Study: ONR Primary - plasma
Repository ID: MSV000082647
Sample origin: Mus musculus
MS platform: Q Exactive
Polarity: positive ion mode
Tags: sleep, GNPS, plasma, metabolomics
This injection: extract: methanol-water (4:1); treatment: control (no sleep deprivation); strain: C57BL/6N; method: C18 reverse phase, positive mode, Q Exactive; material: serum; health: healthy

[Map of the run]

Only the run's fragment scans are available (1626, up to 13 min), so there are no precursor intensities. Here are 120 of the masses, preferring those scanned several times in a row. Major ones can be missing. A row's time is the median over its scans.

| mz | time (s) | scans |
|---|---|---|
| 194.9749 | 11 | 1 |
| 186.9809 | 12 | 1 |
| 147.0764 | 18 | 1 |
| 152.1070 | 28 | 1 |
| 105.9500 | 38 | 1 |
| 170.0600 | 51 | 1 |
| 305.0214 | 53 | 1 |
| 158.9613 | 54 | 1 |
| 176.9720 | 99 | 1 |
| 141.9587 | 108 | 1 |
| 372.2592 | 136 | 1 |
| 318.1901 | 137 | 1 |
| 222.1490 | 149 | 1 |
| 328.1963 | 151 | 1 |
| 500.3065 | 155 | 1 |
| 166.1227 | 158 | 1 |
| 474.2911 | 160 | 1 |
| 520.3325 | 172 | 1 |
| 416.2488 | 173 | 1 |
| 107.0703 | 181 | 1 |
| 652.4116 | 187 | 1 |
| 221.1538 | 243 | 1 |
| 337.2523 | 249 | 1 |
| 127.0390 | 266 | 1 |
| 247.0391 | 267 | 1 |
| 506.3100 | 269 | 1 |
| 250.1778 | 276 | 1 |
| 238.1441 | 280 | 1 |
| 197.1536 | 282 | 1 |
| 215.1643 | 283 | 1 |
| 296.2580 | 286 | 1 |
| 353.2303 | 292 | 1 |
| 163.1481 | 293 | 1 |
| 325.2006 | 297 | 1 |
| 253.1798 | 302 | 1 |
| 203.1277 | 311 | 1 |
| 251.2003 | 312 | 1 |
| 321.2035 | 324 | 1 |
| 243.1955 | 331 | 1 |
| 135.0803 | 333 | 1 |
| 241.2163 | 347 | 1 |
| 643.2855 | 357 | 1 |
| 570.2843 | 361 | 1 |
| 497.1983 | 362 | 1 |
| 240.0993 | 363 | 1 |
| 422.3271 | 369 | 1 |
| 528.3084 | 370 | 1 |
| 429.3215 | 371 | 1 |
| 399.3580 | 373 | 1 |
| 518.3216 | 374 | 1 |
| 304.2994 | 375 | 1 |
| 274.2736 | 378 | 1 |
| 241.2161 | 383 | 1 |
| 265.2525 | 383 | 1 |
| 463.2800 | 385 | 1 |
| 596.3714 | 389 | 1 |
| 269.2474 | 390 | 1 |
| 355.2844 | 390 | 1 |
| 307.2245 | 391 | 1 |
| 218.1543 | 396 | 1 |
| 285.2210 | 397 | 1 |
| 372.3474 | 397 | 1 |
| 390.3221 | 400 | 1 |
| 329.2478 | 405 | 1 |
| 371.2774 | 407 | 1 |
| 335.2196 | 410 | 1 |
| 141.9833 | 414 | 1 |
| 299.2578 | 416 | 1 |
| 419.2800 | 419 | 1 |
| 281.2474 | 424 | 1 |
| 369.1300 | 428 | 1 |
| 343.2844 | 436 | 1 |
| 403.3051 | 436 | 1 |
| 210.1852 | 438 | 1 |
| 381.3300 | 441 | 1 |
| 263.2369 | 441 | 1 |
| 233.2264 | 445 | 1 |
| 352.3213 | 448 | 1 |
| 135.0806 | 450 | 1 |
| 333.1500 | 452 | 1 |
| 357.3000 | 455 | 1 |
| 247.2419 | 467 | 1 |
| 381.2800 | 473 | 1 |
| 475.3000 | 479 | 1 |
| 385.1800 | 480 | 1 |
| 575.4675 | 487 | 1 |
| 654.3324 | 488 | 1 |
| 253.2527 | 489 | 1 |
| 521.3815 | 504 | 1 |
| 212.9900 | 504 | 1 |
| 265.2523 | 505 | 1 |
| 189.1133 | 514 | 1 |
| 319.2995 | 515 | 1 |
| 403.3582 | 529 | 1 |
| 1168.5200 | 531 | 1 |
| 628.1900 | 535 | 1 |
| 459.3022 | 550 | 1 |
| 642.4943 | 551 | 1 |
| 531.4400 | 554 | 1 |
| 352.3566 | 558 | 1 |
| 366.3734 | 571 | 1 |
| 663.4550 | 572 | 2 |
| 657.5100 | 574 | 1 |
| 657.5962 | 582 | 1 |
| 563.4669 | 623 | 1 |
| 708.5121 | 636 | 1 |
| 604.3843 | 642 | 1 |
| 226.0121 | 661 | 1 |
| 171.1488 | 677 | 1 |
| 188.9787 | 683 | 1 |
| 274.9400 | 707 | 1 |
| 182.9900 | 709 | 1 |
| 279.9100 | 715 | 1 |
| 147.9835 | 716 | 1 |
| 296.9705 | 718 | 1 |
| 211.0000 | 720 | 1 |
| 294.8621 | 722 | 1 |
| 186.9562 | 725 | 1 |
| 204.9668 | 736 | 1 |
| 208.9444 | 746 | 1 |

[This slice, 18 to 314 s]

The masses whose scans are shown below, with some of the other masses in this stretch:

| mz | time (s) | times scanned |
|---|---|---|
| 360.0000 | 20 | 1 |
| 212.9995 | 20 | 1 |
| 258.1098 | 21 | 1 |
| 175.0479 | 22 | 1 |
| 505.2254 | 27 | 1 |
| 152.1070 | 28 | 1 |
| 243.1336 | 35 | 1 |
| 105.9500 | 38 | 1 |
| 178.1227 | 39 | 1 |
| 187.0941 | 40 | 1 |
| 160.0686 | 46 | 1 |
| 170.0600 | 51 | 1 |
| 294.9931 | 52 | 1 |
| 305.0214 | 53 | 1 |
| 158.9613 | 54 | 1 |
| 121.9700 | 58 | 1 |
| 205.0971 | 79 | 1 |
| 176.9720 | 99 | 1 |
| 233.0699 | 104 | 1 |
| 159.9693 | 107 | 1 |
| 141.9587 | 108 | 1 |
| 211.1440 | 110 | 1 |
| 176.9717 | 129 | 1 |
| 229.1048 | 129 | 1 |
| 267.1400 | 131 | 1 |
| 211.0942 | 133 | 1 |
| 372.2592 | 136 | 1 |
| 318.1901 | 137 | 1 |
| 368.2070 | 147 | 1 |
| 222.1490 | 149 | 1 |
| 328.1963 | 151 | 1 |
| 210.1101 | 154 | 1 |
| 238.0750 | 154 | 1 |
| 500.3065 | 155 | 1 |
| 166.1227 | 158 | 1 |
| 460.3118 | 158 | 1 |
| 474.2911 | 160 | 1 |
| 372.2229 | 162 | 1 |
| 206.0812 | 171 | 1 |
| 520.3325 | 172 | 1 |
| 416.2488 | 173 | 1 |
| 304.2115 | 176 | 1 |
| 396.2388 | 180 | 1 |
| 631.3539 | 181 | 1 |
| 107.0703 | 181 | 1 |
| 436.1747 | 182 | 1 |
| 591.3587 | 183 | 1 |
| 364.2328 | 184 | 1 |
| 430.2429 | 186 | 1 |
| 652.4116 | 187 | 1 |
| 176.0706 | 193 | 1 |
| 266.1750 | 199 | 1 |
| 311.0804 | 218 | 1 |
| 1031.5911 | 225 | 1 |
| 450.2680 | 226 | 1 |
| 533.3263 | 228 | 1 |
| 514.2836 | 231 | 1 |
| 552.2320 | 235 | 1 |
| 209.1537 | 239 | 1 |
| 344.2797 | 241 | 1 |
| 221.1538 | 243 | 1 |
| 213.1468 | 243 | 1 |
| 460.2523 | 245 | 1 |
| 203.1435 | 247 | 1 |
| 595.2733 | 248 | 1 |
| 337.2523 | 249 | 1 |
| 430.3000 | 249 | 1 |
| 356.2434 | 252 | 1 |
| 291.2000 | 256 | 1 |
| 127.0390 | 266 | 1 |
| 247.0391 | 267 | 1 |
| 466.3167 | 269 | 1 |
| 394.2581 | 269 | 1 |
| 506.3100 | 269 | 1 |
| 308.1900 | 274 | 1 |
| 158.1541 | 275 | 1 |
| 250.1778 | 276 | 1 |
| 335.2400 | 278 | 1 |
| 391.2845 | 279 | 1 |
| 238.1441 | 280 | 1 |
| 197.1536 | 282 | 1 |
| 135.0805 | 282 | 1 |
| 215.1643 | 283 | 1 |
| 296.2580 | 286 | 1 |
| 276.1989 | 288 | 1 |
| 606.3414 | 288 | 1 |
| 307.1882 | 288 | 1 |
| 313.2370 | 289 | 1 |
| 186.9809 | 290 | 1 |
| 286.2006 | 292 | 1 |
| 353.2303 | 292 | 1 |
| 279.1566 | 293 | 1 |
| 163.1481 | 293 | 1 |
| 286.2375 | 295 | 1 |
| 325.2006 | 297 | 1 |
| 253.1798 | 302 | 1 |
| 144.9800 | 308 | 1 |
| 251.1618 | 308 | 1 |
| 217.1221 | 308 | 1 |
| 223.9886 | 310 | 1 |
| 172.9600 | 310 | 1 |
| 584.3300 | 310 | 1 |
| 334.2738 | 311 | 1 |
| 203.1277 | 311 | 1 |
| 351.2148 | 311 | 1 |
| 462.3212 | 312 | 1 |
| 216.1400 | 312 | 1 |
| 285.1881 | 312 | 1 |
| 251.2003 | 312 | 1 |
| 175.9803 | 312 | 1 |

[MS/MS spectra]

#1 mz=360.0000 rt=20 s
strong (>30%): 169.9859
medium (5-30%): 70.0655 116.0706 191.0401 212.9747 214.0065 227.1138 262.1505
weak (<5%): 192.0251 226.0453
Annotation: Small ions: 116.0706 C5H10NO2+, 70.0655 C4H8N+. No confident formula. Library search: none.

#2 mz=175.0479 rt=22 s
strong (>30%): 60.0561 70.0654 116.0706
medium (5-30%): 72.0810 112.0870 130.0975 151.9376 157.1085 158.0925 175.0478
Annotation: The ion is C7H8N2NaO2+. This ion alone may not settle the call.

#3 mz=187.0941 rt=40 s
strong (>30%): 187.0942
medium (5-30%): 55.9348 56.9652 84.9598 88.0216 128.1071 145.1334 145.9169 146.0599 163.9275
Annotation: No confident formula. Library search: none.

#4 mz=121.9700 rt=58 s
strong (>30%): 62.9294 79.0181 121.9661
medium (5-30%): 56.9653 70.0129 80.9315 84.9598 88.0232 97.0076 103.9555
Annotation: Reads as inorganic or metal-containing ion. Estimated probability 0.80.

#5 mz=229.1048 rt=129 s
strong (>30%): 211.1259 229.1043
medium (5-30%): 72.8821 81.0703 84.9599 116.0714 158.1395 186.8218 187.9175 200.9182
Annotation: No confident formula. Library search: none.

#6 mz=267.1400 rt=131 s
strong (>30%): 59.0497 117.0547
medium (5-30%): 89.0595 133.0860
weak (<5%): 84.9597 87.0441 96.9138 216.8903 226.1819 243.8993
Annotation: Small ions: 89.0595 C4H9O2+, 59.0497 C3H7O+. No confident formula. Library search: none.

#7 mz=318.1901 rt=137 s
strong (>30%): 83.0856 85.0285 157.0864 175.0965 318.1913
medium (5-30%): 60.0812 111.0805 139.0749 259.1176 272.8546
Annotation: Tentatively the lipid CAR 8:1;O2 (C15H27NO6, [M+H]+). Estimated probability 0.68.
Peak assignments:
- 60.0812 C3H10N+
- 83.0856 C6H11+
- 85.0285 C4H5O2+
- 111.0805 C7H11O+
- 139.0749 C8H11O2+
- 157.0864 C8H13O3+
- 175.0965 C8H15O4+
- 259.1176 C12H19O6+ loss of C3H9N
- 318.1913 precursor

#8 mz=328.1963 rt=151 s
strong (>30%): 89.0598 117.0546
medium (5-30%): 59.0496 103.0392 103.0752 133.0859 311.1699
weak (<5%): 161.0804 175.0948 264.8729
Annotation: [M+NH4]+ of C13H26O8, probably COC(=O)COCCOCCOCCOCCOCCO. Estimated probability 0.71. Class: Carboxylic acids and derivatives.
Peak assignments:
- 59.0496 C3H7O+
- 89.0598 C4H9O2+ from *CCOCCO
- 103.0392 C4H7O3+
- 103.0752 C5H11O2+
- 117.0546 C5H9O3+
- 133.0859 C6H13O3+ from *CCOCCOCCO
- 161.0804 C7H13O4+
- 311.1699 C13H27O8+ loss of NH3
Chance of each structure for C13H26O8 [M+NH4]+:
- COC(=O)COCCOCCOCCOCCOCCO (0.71)
- none of these (0.29)

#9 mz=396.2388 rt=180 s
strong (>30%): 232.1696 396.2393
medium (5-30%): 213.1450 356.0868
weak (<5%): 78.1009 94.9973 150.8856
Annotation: Ranked ion formulas (unconfirmed): C21H34NO6+, score 0.28. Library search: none.

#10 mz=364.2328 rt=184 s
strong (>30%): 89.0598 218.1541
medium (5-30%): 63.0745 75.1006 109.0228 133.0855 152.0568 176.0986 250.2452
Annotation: Tentative composition C17H34NO7+. Estimated probability 0.66.
Peak assignments:
- 89.0598 C4H9O2+
- 133.0855 C6H13O3+
- 218.1541 C14H20NO+

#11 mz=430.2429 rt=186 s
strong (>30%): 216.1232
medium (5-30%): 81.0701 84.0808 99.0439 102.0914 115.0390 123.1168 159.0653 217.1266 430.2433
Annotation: [M+H]+ of C21H35NO8, probably COC(=O)CCC(=O)OCCN1C(C)(C)CC(OC(=O)CCC(=O)OC)CC1(C)C. Estimated probability 0.78.
Peak assignments:
- 81.0701 C6H9+
- 84.0808 C5H10N+ tetrahydropyridinium (piperidine type)
- 99.0439 C5H7O2+
- 102.0914 C5H12NO+
- 115.0390 C5H7O3+ from *C(=O)CCC(=O)OC
- 123.1168 C9H15+
- 159.0653 C7H11O4+ from *CCOC(=O)CCC(=O)OC
- 216.1232 C10H18NO4+
- 430.2433 precursor
Chance of each structure for C21H35NO8 [M+H]+:
- COC(=O)CCC(=O)OCCN1C(C)(C)CC(OC(=O)CCC(=O)OC)CC1(C)C (0.78)
- none of these (0.22)

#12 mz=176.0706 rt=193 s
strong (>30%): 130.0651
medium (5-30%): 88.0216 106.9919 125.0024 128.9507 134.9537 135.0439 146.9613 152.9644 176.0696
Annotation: [M+H]+ of C10H9NO2, probably Indole-3-acetic acid, O=C(O)Cc1c[nH]c2ccccc12. Estimated probability 0.77.
Peak assignments:
- 130.0651 C9H8N+ indolylmethyl (quinolinium)
- 135.0439 C8H7O2+ loss of C2H3N
- 176.0696 precursor
Chance of each structure for C10H9NO2 [M+H]+:
- Indole-3-acetic acid, O=C(O)Cc1c[nH]c2ccccc12 (0.77)
- none of these (0.23)

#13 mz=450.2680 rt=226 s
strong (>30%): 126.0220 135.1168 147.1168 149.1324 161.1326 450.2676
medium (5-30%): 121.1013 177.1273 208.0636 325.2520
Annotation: [M+H-2H2O]+ of C25H43NO6S; a weak lead is CC(CC(=O)NCCS(=O)(=O)O)C1CCC2C3C(O)CC4CC(O)CCC4(C)C3CCC12C or something close to it. Estimated probability 0.67.
Peak assignments:
- 121.1013 C9H13+
- 126.0220 C2H8NO3S+
- 135.1168 C10H15+
- 147.1168 C11H15+
- 149.1324 C11H17+
- 161.1326 C12H17+
- 177.1273 C12H17O+
- 208.0636 C7H14NO4S+
- 325.2520 C23H33O+
- 450.2676 precursor

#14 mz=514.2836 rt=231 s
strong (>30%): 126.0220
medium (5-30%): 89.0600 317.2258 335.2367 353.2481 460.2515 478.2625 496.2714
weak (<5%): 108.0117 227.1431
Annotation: Tentatively 7-oxo-taurodeoxycholate, CC(CCC(=O)NCCS(=O)(=O)O)C1CCC2C3C(=O)CC4CC(O)CCC4(C)C3CC(O)C12C (C26H43NO7S, [M+H]+). Estimated probability 0.52.
Peak assignments:
- 108.0117 C2H6NO2S+
- 126.0220 C2H8NO3S+
- 227.1431 C16H19O+
- 317.2258 C24H29+
- 335.2367 C24H31O+
- 353.2481 C24H33O2+
- 460.2515 C26H38NO4S+ loss of 3 H2O
- 478.2625 C26H40NO5S+ loss of 2 H2O
- 496.2714 C26H42NO6S+ loss of H2O
Chance of each structure for C26H43NO7S [M+H]+:
- 7-oxo-taurodeoxycholate, CC(CCC(=O)NCCS(=O)(=O)O)C1CCC2C3C(=O)CC4CC(O)CCC4(C)C3CC(O)C12C (0.52)
- none of these (0.48)

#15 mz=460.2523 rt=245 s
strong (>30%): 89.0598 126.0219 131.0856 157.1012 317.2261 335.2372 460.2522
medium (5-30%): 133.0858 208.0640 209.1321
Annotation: Tentative composition C26H38NO4S+. Estimated probability 0.53.
Peak assignments:
- 126.0219 C2H8NO3S+
- 131.0856 C10H11+
- 157.1012 C12H13+
- 208.0640 C7H14NO4S+
- 209.1321 C16H17+
- 317.2261 C24H29+
- 335.2372 C24H31O+
- 460.2522 precursor

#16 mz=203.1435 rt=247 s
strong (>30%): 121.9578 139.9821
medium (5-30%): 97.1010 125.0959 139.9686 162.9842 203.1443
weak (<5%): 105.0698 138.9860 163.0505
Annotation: Losses from the precursor: C6H6 to 125.0959. Small ions: 125.0959 C8H13O+, 97.1010 C7H13+. No confident formula. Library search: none.

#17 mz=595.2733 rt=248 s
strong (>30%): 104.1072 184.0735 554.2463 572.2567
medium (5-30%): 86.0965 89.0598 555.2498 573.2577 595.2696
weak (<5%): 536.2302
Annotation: Small ions: 104.1072 C5H14NO+, 89.0598 C4H9O2+, 86.0965 C5H12N+. No confident formula. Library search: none.

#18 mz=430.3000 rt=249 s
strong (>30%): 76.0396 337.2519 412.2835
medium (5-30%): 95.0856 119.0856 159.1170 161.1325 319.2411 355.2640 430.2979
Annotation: Small ions: 161.1325 C12H17+, 159.1170 C12H15+, 119.0856 C9H11+, 95.0856 C7H11+, 76.0396 C2H6NO2+. No confident formula. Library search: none.

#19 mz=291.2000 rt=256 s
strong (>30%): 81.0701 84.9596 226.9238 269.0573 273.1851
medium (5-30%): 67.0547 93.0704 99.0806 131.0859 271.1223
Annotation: Small ions: 99.0806 C6H11O+, 81.0701 C6H9+, 67.0547 C5H7+. No confident formula. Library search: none.

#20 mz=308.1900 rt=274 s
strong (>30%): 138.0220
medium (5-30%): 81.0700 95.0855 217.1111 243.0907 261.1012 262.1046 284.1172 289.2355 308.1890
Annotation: Small ions: 95.0855 C7H11+, 81.0700 C6H9+. No confident formula. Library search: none.

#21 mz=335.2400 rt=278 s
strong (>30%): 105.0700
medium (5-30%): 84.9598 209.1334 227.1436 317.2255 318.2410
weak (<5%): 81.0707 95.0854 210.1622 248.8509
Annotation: Small ions: 105.0700 C8H9+. Ranked ion formulas (unconfirmed): C21H35OS+, score 0.33. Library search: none.

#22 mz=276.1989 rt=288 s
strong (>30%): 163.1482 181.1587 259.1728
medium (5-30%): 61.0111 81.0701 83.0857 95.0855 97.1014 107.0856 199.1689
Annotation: Losses from the precursor: NH3 to 259.1728. Ranked ion formulas (unconfirmed): C14H30NO2S+, score 0.85. The first would be C14H29NO2S as [M+H]+. Assuming C14H30NO2S+: assigned ions: 259.1728 C14H27O2S+, 199.1689 C12H23O2+, 181.1587 C12H21O+, 163.1482 C12H19+, 107.0856 C8H11+, 97.1014 C7H13+, 95.0855 C7H11+, 83.0857 C6H11+, 81.0701 C6H9+, 61.0111 C2H5S+. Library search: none.

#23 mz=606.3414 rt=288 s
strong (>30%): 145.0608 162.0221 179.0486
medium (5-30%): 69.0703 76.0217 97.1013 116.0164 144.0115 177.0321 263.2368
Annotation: C28H52N3O9S+; most likely C28H51N3O9S as [M+H]+. No structure assigned. Estimated probability 0.81.
Peak assignments:
- 69.0703 C5H9+
- 76.0217 C2H6NS+
- 97.1013 C7H13+
- 116.0164 C4H6NOS+
- 144.0115 C5H6NO2S+
- 145.0608 C5H9N2O3+
- 162.0221 C5H8NO3S+
- 263.2368 C18H31O+

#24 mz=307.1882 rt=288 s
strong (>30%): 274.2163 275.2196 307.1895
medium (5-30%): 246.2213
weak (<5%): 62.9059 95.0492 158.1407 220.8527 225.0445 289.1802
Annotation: The ion is C16H28NaO4+. This ion alone may not settle the call.

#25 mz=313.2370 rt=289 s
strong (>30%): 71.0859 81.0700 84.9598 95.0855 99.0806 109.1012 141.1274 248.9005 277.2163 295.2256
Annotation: C18H33O4+; most likely C18H32O4 as [M+H]+. No structure assigned. Estimated probability 0.82.
Peak assignments:
- 71.0859 C5H11+
- 81.0700 C6H9+
- 95.0855 C7H11+
- 99.0806 C6H11O+
- 109.1012 C8H13+
- 141.1274 C9H17O+
- 277.2163 C18H29O2+ loss of 2 H2O

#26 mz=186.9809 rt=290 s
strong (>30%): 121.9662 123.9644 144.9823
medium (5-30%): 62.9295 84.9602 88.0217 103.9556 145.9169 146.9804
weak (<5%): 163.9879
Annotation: Reads as inorganic or metal-containing ion. Estimated probability 0.80.

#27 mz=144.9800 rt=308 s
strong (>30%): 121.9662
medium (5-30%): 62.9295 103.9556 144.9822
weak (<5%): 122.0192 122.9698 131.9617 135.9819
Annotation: Reads as inorganic or metal-containing ion. A better scan would help confirm this. Estimated probability 0.78.

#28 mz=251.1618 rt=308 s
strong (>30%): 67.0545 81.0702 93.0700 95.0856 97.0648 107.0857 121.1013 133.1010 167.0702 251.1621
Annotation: C13H24NaO3+; most likely C13H24O3 as [M+Na]+. No structure assigned. This ion alone may not settle the call. Estimated probability 0.83.
Peak assignments:
- 67.0545 C5H7+
- 81.0702 C6H9+
- 93.0700 C7H9+
- 95.0856 C7H11+
- 97.0648 C6H9O+
- 107.0857 C8H11+
- 121.1013 C9H13+
- 133.1010 C10H13+
- 251.1621 precursor

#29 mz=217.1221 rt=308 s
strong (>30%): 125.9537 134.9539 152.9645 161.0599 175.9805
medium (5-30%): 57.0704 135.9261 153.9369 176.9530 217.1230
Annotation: Tentative composition C14H17O2+. A better scan would help confirm this. Some main peaks are unassigned, so the spectrum may be mixed.

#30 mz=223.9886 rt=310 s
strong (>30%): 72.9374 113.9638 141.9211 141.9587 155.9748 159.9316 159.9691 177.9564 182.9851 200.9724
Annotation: Reads as inorganic or metal-containing ion. Estimated probability 0.80.

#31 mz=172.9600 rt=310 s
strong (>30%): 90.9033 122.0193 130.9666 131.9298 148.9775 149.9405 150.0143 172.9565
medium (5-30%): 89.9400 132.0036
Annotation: Reads as inorganic or metal-containing ion. Estimated probability 0.80.

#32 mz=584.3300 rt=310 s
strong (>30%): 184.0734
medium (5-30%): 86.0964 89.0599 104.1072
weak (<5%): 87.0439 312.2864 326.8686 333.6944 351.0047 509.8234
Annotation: Small ions: 104.1072 C5H14NO+, 89.0599 C4H9O2+, 86.0964 C5H12N+. No confident formula. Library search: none.

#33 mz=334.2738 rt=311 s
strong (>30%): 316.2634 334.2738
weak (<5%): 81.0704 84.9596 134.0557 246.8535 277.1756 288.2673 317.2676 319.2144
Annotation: Losses from the precursor: H2O to 316.2634. Ranked ion formulas (unconfirmed): C21H36NO2+, score 0.91. The first would be C21H35NO2 as [M+H]+. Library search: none.

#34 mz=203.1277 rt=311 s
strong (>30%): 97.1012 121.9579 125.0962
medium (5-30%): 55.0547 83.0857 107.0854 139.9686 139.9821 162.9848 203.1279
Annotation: C10H19O4+; most likely C10H18O4 as [M+H]+. No structure assigned. Some main peaks are unassigned, so the spectrum may be mixed.

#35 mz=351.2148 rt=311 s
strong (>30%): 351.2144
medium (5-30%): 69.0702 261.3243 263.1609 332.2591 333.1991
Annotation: Tentative composition C18H32NaO5+. Estimated probability 0.51.
Peak assignments:
- 69.0702 C5H9+
- 263.1609 C14H24NaO3+ loss of C4H8O2
- 351.2144 precursor

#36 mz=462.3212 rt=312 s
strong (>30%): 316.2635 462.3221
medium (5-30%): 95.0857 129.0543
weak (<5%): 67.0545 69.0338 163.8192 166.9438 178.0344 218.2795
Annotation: Tentative composition C27H44NO5+. Estimated probability 0.66.
Peak assignments:
- 67.0545 C5H7+
- 69.0338 C4H5O+
- 95.0857 C7H11+
- 129.0543 C6H9O3+
- 316.2635 C21H34NO+
- 462.3221 precursor

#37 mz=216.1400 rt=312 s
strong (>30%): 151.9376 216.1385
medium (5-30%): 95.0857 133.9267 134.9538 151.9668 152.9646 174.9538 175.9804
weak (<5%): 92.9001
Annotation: Small ions: 95.0857 C7H11+. No confident formula. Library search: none.

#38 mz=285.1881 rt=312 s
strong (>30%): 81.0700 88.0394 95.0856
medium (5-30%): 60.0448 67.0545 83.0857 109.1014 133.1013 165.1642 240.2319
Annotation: Small ions: 165.1642 C12H21+, 109.1014 C8H13+, 95.0856 C7H11+, 88.0394 C3H6NO2+, 83.0857 C6H11+, 81.0700 C6H9+, 67.0545 C5H7+, 60.0448 C2H6NO+. No confident formula. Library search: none.

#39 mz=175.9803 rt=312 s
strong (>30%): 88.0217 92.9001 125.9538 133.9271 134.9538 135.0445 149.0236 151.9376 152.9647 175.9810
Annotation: Reads as inorganic or metal-containing ion. Estimated probability 0.80.

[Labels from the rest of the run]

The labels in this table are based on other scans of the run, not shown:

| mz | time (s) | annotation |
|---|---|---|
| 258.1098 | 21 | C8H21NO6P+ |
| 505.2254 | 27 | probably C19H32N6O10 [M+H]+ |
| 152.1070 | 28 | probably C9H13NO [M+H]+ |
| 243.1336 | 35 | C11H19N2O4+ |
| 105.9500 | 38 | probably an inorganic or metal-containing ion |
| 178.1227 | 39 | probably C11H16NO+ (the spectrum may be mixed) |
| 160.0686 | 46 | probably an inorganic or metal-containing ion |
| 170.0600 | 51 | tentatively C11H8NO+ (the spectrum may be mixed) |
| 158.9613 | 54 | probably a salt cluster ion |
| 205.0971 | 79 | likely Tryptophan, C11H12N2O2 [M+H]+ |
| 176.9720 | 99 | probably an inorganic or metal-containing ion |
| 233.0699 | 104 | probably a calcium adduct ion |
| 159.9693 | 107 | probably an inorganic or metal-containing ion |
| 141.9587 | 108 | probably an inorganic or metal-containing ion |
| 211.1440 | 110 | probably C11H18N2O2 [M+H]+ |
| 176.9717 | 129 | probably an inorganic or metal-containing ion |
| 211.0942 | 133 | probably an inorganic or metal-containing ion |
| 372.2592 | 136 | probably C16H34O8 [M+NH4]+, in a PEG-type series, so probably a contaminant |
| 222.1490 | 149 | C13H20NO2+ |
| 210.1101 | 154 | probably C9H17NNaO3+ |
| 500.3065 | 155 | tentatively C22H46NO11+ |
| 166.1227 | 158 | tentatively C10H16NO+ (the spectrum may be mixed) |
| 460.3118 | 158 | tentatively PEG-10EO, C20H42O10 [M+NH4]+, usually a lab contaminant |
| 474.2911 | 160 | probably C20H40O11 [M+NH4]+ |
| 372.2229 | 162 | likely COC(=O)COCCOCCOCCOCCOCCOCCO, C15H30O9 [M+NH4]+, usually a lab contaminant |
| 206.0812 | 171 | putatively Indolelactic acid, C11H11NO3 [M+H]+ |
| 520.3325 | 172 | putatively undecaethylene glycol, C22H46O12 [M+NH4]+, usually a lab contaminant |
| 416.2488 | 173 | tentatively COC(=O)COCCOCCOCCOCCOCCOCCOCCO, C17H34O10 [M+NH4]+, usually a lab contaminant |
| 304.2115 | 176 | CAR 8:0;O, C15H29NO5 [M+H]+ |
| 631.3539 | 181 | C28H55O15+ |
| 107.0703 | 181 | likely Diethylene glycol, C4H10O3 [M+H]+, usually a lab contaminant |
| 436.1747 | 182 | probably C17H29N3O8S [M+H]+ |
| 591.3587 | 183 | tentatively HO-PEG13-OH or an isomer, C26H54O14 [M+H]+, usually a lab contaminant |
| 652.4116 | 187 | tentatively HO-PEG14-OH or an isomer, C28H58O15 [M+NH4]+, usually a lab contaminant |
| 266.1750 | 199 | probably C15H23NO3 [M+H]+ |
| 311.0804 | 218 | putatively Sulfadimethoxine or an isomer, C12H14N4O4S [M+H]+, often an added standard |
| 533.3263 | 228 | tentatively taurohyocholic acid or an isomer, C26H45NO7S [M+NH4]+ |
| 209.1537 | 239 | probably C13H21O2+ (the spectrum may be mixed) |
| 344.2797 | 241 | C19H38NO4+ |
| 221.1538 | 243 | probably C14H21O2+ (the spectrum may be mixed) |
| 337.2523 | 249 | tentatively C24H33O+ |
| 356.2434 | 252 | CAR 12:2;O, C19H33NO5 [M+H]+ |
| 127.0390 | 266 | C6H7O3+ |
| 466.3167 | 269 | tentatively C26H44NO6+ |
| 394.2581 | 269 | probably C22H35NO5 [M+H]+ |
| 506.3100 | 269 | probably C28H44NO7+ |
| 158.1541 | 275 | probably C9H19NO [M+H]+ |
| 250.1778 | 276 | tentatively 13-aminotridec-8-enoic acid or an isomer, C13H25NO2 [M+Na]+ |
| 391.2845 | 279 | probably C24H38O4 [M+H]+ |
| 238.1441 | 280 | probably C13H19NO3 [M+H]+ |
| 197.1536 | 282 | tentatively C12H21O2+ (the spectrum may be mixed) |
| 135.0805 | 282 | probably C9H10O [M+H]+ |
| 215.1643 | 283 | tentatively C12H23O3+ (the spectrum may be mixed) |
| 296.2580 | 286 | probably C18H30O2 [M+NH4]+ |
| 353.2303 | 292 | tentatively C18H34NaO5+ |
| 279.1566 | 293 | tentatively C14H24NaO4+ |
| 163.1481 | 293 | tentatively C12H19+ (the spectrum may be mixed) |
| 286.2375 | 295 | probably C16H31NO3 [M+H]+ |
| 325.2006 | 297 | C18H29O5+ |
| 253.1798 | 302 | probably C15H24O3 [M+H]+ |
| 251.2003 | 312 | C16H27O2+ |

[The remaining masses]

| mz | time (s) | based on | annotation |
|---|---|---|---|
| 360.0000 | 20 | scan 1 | unknown |
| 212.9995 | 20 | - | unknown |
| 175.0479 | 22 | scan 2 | probably C7H8N2NaO2+ |
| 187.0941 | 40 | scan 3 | unknown |
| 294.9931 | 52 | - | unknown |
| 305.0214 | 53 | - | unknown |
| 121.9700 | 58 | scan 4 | probably an inorganic or metal-containing ion |
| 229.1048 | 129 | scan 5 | unknown |
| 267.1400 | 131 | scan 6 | unknown |
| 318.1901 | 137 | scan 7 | tentatively CAR 8:1;O2, C15H27NO6 [M+H]+ |
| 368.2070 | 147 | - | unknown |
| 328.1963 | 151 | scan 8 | likely COC(=O)COCCOCCOCCOCCOCCO, C13H26O8 [M+NH4]+, usually a lab contaminant |
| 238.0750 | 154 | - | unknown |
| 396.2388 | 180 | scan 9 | unknown |
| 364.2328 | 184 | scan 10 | tentatively C17H34NO7+ |
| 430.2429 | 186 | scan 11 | likely COC(=O)CCC(=O)OCCN1C(C)(C)CC(OC(=O)CCC(=O)OC)CC1(C)C, C21H35NO8 [M+H]+, usually a lab contaminant |
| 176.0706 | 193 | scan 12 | likely Indole-3-acetic acid, C10H9NO2 [M+H]+ |
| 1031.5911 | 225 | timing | probably [2M+H]+ of the molecule that gives 533.3263 (tentatively taurohyocholic acid or an isomer) |
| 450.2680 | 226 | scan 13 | tentatively CC(CC(=O)NCCS(=O)(=O)O)C1CCC2C3C(O)CC4CC(O)CCC4(C)C3CCC12C or an isomer, C25H43NO6S [M+H-2H2O]+ |
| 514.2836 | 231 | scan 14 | tentatively 7-oxo-taurodeoxycholate, C26H43NO7S [M+H]+ |
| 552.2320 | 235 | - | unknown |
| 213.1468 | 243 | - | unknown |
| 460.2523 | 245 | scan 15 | tentatively C26H38NO4S+ |
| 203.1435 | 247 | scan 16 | unknown |
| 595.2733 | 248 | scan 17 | unknown |
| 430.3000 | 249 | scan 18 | unknown |
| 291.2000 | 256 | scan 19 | unknown |
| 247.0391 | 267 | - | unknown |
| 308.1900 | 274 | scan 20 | unknown |
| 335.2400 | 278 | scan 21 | unknown |
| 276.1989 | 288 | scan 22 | unknown |
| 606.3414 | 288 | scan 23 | probably C28H51N3O9S [M+H]+ |
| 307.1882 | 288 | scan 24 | probably C16H28NaO4+ |
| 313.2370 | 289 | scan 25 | probably C18H32O4 [M+H]+ |
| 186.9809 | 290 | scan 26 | probably an inorganic or metal-containing ion |
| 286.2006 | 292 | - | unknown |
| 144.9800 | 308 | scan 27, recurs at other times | probably an inorganic or metal-containing ion (perhaps background, or a peak's tail) |
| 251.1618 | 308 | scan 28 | probably C13H24O3 [M+Na]+ |
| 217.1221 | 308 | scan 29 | tentatively C14H17O2+ (the spectrum may be mixed) |
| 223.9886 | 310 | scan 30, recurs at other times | probably an inorganic or metal-containing ion (perhaps background, or a peak's tail) |
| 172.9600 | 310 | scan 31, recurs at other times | probably an inorganic or metal-containing ion (perhaps background, or a peak's tail) |
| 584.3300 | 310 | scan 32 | unknown |
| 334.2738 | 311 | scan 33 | unknown |
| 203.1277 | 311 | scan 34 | probably C10H18O4 [M+H]+ (the spectrum may be mixed) |
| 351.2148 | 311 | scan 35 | tentatively C18H32NaO5+ |
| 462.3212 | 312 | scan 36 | tentatively C27H44NO5+ |
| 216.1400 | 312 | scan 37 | unknown |
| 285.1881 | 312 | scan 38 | unknown |
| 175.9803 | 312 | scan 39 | probably an inorganic or metal-containing ion |

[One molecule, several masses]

- At 228 s, 2 masses probably come from one molecule, tentatively taurohyocholic acid or an isomer (C26H45NO7S): 533.3263 [M+NH4]+ and 1031.5911 [2M+H]+.